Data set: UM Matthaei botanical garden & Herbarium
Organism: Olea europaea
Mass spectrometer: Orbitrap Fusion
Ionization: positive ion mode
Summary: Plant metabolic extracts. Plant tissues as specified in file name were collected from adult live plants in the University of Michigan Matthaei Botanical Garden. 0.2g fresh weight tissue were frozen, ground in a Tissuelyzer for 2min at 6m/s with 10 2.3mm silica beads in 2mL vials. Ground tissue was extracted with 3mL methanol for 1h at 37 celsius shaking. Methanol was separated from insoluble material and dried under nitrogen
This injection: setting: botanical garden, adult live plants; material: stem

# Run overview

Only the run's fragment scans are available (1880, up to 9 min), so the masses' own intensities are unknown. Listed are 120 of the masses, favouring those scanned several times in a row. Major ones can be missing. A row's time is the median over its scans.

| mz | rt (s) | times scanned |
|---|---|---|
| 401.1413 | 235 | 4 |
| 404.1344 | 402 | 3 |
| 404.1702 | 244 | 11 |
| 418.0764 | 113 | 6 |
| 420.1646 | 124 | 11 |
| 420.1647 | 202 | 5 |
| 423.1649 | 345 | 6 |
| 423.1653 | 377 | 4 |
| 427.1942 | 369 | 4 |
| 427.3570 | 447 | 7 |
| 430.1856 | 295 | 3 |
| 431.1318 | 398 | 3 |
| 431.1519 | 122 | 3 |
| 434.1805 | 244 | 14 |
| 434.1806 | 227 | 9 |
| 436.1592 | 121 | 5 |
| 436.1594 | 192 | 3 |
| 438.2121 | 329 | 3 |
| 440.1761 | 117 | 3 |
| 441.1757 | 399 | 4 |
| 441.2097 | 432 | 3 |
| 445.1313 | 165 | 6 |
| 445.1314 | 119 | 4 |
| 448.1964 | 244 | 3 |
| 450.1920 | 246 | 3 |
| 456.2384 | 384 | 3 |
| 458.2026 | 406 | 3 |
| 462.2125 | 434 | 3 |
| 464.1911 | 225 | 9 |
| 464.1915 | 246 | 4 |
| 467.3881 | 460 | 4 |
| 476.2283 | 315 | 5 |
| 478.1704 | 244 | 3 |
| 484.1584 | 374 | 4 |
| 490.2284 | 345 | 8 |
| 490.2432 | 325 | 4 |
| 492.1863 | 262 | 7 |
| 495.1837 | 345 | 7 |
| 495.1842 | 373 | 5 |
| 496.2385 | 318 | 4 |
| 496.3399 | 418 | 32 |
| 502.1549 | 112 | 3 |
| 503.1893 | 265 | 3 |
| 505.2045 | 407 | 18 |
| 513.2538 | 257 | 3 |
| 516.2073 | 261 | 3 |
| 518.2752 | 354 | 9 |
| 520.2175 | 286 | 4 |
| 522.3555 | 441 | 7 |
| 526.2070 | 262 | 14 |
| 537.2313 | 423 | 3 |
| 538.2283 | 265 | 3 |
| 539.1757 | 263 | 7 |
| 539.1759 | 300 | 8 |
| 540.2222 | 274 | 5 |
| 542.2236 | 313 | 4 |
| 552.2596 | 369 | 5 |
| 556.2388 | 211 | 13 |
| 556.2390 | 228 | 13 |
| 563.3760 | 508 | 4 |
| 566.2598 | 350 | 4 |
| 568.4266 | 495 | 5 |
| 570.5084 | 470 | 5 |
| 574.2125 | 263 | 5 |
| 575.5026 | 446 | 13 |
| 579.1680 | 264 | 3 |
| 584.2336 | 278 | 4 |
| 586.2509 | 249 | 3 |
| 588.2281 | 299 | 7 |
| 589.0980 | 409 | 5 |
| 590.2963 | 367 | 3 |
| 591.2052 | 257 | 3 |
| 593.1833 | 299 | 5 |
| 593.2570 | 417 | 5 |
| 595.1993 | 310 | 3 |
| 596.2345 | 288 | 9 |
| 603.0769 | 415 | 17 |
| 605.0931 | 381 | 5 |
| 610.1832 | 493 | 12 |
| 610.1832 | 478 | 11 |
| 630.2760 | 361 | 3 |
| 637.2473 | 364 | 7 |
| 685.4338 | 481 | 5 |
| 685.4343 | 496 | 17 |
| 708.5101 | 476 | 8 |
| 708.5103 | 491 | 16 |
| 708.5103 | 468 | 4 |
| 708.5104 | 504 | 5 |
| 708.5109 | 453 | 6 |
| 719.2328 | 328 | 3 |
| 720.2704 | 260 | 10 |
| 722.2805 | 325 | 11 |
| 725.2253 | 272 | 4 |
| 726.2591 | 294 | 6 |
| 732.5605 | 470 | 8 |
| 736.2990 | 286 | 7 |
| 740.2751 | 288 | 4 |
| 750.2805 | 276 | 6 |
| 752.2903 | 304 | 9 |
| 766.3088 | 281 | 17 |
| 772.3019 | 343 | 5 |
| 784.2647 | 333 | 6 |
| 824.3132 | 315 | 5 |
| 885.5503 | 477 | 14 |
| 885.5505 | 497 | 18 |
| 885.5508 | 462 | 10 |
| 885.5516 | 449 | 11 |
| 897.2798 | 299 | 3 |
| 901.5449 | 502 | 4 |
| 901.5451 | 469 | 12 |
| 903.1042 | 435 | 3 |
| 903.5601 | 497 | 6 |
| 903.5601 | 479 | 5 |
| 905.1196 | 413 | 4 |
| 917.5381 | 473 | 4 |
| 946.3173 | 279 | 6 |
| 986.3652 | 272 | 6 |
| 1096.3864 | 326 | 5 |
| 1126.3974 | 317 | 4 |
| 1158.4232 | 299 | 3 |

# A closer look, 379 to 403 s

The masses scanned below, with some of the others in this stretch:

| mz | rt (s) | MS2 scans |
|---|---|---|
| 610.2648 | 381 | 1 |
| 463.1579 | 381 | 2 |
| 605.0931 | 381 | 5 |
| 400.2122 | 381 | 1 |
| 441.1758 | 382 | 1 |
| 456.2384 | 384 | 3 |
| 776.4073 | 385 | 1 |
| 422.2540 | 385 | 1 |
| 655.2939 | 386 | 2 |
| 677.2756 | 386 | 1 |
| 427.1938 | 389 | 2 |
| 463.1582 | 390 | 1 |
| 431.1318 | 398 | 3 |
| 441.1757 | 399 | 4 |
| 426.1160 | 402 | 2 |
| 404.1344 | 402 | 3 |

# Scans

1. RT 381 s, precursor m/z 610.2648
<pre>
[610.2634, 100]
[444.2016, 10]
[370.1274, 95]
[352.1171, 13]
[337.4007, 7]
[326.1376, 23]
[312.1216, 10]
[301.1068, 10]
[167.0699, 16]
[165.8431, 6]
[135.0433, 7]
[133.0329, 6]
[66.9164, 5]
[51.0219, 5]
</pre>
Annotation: Candidate ion formulas, none certain: C33H40NO10+ 0.47.

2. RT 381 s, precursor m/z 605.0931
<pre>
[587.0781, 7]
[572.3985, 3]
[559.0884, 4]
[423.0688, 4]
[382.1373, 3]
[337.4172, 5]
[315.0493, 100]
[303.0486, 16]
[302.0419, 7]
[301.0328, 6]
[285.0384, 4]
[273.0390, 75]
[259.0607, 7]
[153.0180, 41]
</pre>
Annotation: Candidate ion formulas, none certain: C30H21O14+ 0.74; C25H26NaO14S+ 0.20. Under C30H21O14+: assigned product ions: 315.0493 C16H11O7+, 303.0486 C15H11O7+, 301.0328 C15H9O7+, 273.0390 C14H9O6+, 259.0607 C14H11O5+, 153.0180 C7H5O4+.

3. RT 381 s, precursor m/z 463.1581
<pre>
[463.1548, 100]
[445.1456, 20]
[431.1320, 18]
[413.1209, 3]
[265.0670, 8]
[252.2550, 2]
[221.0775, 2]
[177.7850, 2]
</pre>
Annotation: Best ion formula, uncertain: C21H28NaO10+. A better scan would help confirm this.

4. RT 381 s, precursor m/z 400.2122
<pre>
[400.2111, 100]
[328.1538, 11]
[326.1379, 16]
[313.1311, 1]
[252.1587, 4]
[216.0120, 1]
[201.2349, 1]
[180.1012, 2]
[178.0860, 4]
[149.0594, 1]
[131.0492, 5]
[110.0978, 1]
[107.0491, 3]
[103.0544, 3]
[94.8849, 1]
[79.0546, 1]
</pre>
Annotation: Candidate ion formulas, none certain: C23H30NO5+ 0.74. Top candidate: [M+H]+ of C23H29NO5. Small ions: 107.0491 C7H7O+, 103.0544 C8H7+.

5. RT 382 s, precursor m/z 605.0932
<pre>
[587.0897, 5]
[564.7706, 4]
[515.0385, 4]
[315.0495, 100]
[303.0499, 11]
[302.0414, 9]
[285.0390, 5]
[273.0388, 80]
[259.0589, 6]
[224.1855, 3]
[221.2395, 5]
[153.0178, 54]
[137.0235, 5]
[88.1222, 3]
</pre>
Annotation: Candidate ion formulas, none certain: C30H21O14+ 0.64; C25H26NaO14S+ 0.20; C18H25N2O21+ 0.15. Under C30H21O14+: assigned ions: 315.0495 C16H11O7+, 303.0499 C15H11O7+, 273.0388 C14H9O6+, 153.0178 C7H5O4+.

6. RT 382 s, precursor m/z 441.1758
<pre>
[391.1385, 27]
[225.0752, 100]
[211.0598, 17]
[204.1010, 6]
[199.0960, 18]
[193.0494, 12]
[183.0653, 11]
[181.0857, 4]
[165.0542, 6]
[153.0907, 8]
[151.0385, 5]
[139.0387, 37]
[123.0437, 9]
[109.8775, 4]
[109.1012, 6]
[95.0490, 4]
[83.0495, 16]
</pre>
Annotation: Ion C21H29O10+, likely [M+H]+ of C21H28O10; structure open.

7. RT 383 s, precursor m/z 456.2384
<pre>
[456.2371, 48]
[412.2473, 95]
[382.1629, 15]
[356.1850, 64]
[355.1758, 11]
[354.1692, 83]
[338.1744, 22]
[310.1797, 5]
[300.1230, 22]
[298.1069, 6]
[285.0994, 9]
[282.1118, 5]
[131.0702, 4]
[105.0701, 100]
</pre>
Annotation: Best ion formula, uncertain: C26H34NO6+. This ion alone may not settle the call.

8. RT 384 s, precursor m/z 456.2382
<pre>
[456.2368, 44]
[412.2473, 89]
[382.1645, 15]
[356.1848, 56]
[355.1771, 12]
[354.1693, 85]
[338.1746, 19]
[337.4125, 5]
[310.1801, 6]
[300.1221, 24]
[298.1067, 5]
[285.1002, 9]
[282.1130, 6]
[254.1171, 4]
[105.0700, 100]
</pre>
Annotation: Precursor ion composition C26H34NO6+; no structure assigned.

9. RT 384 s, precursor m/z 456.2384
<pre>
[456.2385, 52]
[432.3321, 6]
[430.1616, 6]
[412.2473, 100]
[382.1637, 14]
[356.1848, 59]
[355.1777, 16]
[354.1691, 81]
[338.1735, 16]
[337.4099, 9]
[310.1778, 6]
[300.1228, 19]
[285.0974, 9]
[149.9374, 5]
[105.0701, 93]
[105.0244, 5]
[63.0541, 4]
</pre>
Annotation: Candidate ion formulas, none certain: C26H34NO6+ 0.55. Mass differences fit CO2 to 412.2473. Small ions: 105.0701 C8H9+.

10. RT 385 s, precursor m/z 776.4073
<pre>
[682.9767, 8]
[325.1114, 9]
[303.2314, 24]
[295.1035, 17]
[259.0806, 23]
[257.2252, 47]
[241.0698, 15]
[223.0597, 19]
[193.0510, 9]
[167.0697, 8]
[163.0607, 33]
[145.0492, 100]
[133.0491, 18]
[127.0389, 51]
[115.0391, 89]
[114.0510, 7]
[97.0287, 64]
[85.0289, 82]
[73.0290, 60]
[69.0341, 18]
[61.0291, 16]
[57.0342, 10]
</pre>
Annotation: Small ions: 127.0389 C6H7O3+, 115.0391 C5H7O3+, 97.0287 C5H5O2+, 85.0289 C4H5O2+.

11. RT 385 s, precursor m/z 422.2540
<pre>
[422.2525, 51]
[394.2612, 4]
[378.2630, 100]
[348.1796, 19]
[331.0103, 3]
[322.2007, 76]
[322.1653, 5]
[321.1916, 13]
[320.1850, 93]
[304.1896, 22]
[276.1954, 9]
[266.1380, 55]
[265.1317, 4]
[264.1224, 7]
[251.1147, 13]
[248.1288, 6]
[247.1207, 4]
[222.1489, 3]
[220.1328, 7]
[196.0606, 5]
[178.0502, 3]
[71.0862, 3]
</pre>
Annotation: Best ion formula, uncertain: C23H36NO6+.

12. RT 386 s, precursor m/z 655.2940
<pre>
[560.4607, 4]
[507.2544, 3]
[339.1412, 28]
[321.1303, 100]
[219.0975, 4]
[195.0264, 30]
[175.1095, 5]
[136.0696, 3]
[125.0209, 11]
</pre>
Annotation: Best ion formula, uncertain: C32H47O14+. This ion alone may not settle the call.

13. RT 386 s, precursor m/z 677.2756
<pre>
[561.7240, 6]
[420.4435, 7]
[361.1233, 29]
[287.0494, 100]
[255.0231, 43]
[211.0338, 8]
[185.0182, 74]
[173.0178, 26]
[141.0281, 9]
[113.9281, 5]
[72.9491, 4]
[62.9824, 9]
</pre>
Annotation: The ion is C32H46NaO14+. A better scan would help confirm this. Much of the strong signal is not assigned to this ion.

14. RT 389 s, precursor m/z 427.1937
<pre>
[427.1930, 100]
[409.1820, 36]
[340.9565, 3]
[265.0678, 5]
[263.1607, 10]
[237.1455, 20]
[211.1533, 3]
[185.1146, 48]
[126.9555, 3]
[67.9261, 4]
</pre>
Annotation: Best ion formula, uncertain: C19H32NaO9+. This ion alone may not settle the call.

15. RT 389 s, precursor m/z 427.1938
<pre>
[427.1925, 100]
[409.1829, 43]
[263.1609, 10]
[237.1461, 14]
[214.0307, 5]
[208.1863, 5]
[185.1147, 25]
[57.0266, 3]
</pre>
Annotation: Best ion formula, uncertain: C19H32NaO9+. This ion alone may not settle the call.

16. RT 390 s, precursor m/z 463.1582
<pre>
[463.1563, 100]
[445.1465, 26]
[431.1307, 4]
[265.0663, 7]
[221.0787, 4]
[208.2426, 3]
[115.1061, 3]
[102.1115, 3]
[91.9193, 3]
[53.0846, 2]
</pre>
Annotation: Candidate ion formulas, none certain: C17H28N4O9P+ 0.38; C22H24N4NaO6+ 0.09. Mass differences fit H2O to 445.1465, CH4O to 431.1307.

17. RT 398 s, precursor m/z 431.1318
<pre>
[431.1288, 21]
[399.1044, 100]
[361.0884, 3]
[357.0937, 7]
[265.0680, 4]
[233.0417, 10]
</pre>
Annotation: Best ion formula, uncertain: C22H23O9+. Possibly formed in the source.

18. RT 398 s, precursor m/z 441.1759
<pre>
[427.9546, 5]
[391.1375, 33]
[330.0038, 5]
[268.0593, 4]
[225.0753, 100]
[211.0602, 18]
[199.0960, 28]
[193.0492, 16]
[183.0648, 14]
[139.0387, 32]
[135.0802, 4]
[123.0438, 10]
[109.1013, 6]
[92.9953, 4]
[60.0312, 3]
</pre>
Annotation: Ion C21H29O10+, likely [M+H]+ of C21H28O10; structure open.

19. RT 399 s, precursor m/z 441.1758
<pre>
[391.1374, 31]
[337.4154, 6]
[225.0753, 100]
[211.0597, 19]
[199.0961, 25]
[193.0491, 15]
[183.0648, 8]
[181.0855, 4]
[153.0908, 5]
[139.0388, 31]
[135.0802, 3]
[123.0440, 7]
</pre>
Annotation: Ion C21H29O10+, likely [M+H]+ of C21H28O10; structure open.

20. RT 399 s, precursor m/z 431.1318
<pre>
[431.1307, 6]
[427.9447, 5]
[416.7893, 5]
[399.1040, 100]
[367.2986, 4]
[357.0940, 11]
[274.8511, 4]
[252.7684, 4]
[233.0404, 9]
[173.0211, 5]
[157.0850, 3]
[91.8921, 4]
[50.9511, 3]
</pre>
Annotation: Best ion formula, uncertain: C22H23O9+. Possibly formed in the source.

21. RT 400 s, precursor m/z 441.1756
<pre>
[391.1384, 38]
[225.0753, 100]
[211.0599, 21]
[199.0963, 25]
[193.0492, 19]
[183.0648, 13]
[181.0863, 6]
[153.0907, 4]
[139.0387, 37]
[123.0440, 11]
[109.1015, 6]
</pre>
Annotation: Ion C21H29O10+, likely [M+H]+ of C21H28O10; structure open.

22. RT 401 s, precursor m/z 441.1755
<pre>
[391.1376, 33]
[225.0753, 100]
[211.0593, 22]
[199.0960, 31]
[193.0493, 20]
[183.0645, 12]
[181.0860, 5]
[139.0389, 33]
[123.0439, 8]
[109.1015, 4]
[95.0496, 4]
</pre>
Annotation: Assigned ions: 391.1376 C20H23O8+, 225.0753 C11H13O5+, 139.0389 C7H7O3+. Ion C21H29O10+, likely [M+H]+ of C21H28O10; structure open.

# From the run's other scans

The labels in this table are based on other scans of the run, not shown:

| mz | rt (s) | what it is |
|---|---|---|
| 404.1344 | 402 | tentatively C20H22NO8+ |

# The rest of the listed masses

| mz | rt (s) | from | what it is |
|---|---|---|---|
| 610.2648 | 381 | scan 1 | unassigned |
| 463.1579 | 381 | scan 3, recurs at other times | tentatively C21H28NaO10+ (perhaps background, or a peak's tail) |
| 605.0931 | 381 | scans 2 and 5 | unassigned |
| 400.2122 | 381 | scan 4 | unassigned |
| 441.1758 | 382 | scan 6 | probably C21H28O10 [M+H]+ |
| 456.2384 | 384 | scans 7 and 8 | tentatively C26H34NO6+ |
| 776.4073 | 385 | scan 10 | unassigned |
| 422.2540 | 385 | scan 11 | tentatively C23H36NO6+ |
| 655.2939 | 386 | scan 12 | tentatively C32H47O14+ |
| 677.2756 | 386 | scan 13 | probably C32H46NaO14+ (the spectrum may be mixed) |
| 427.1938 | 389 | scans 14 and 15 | tentatively C19H32NaO9+ |
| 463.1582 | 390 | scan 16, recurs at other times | unassigned (perhaps background, or a peak's tail) |
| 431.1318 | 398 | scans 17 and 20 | tentatively C22H23O9+ |
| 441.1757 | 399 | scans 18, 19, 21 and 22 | probably C21H28O10 [M+H]+ |
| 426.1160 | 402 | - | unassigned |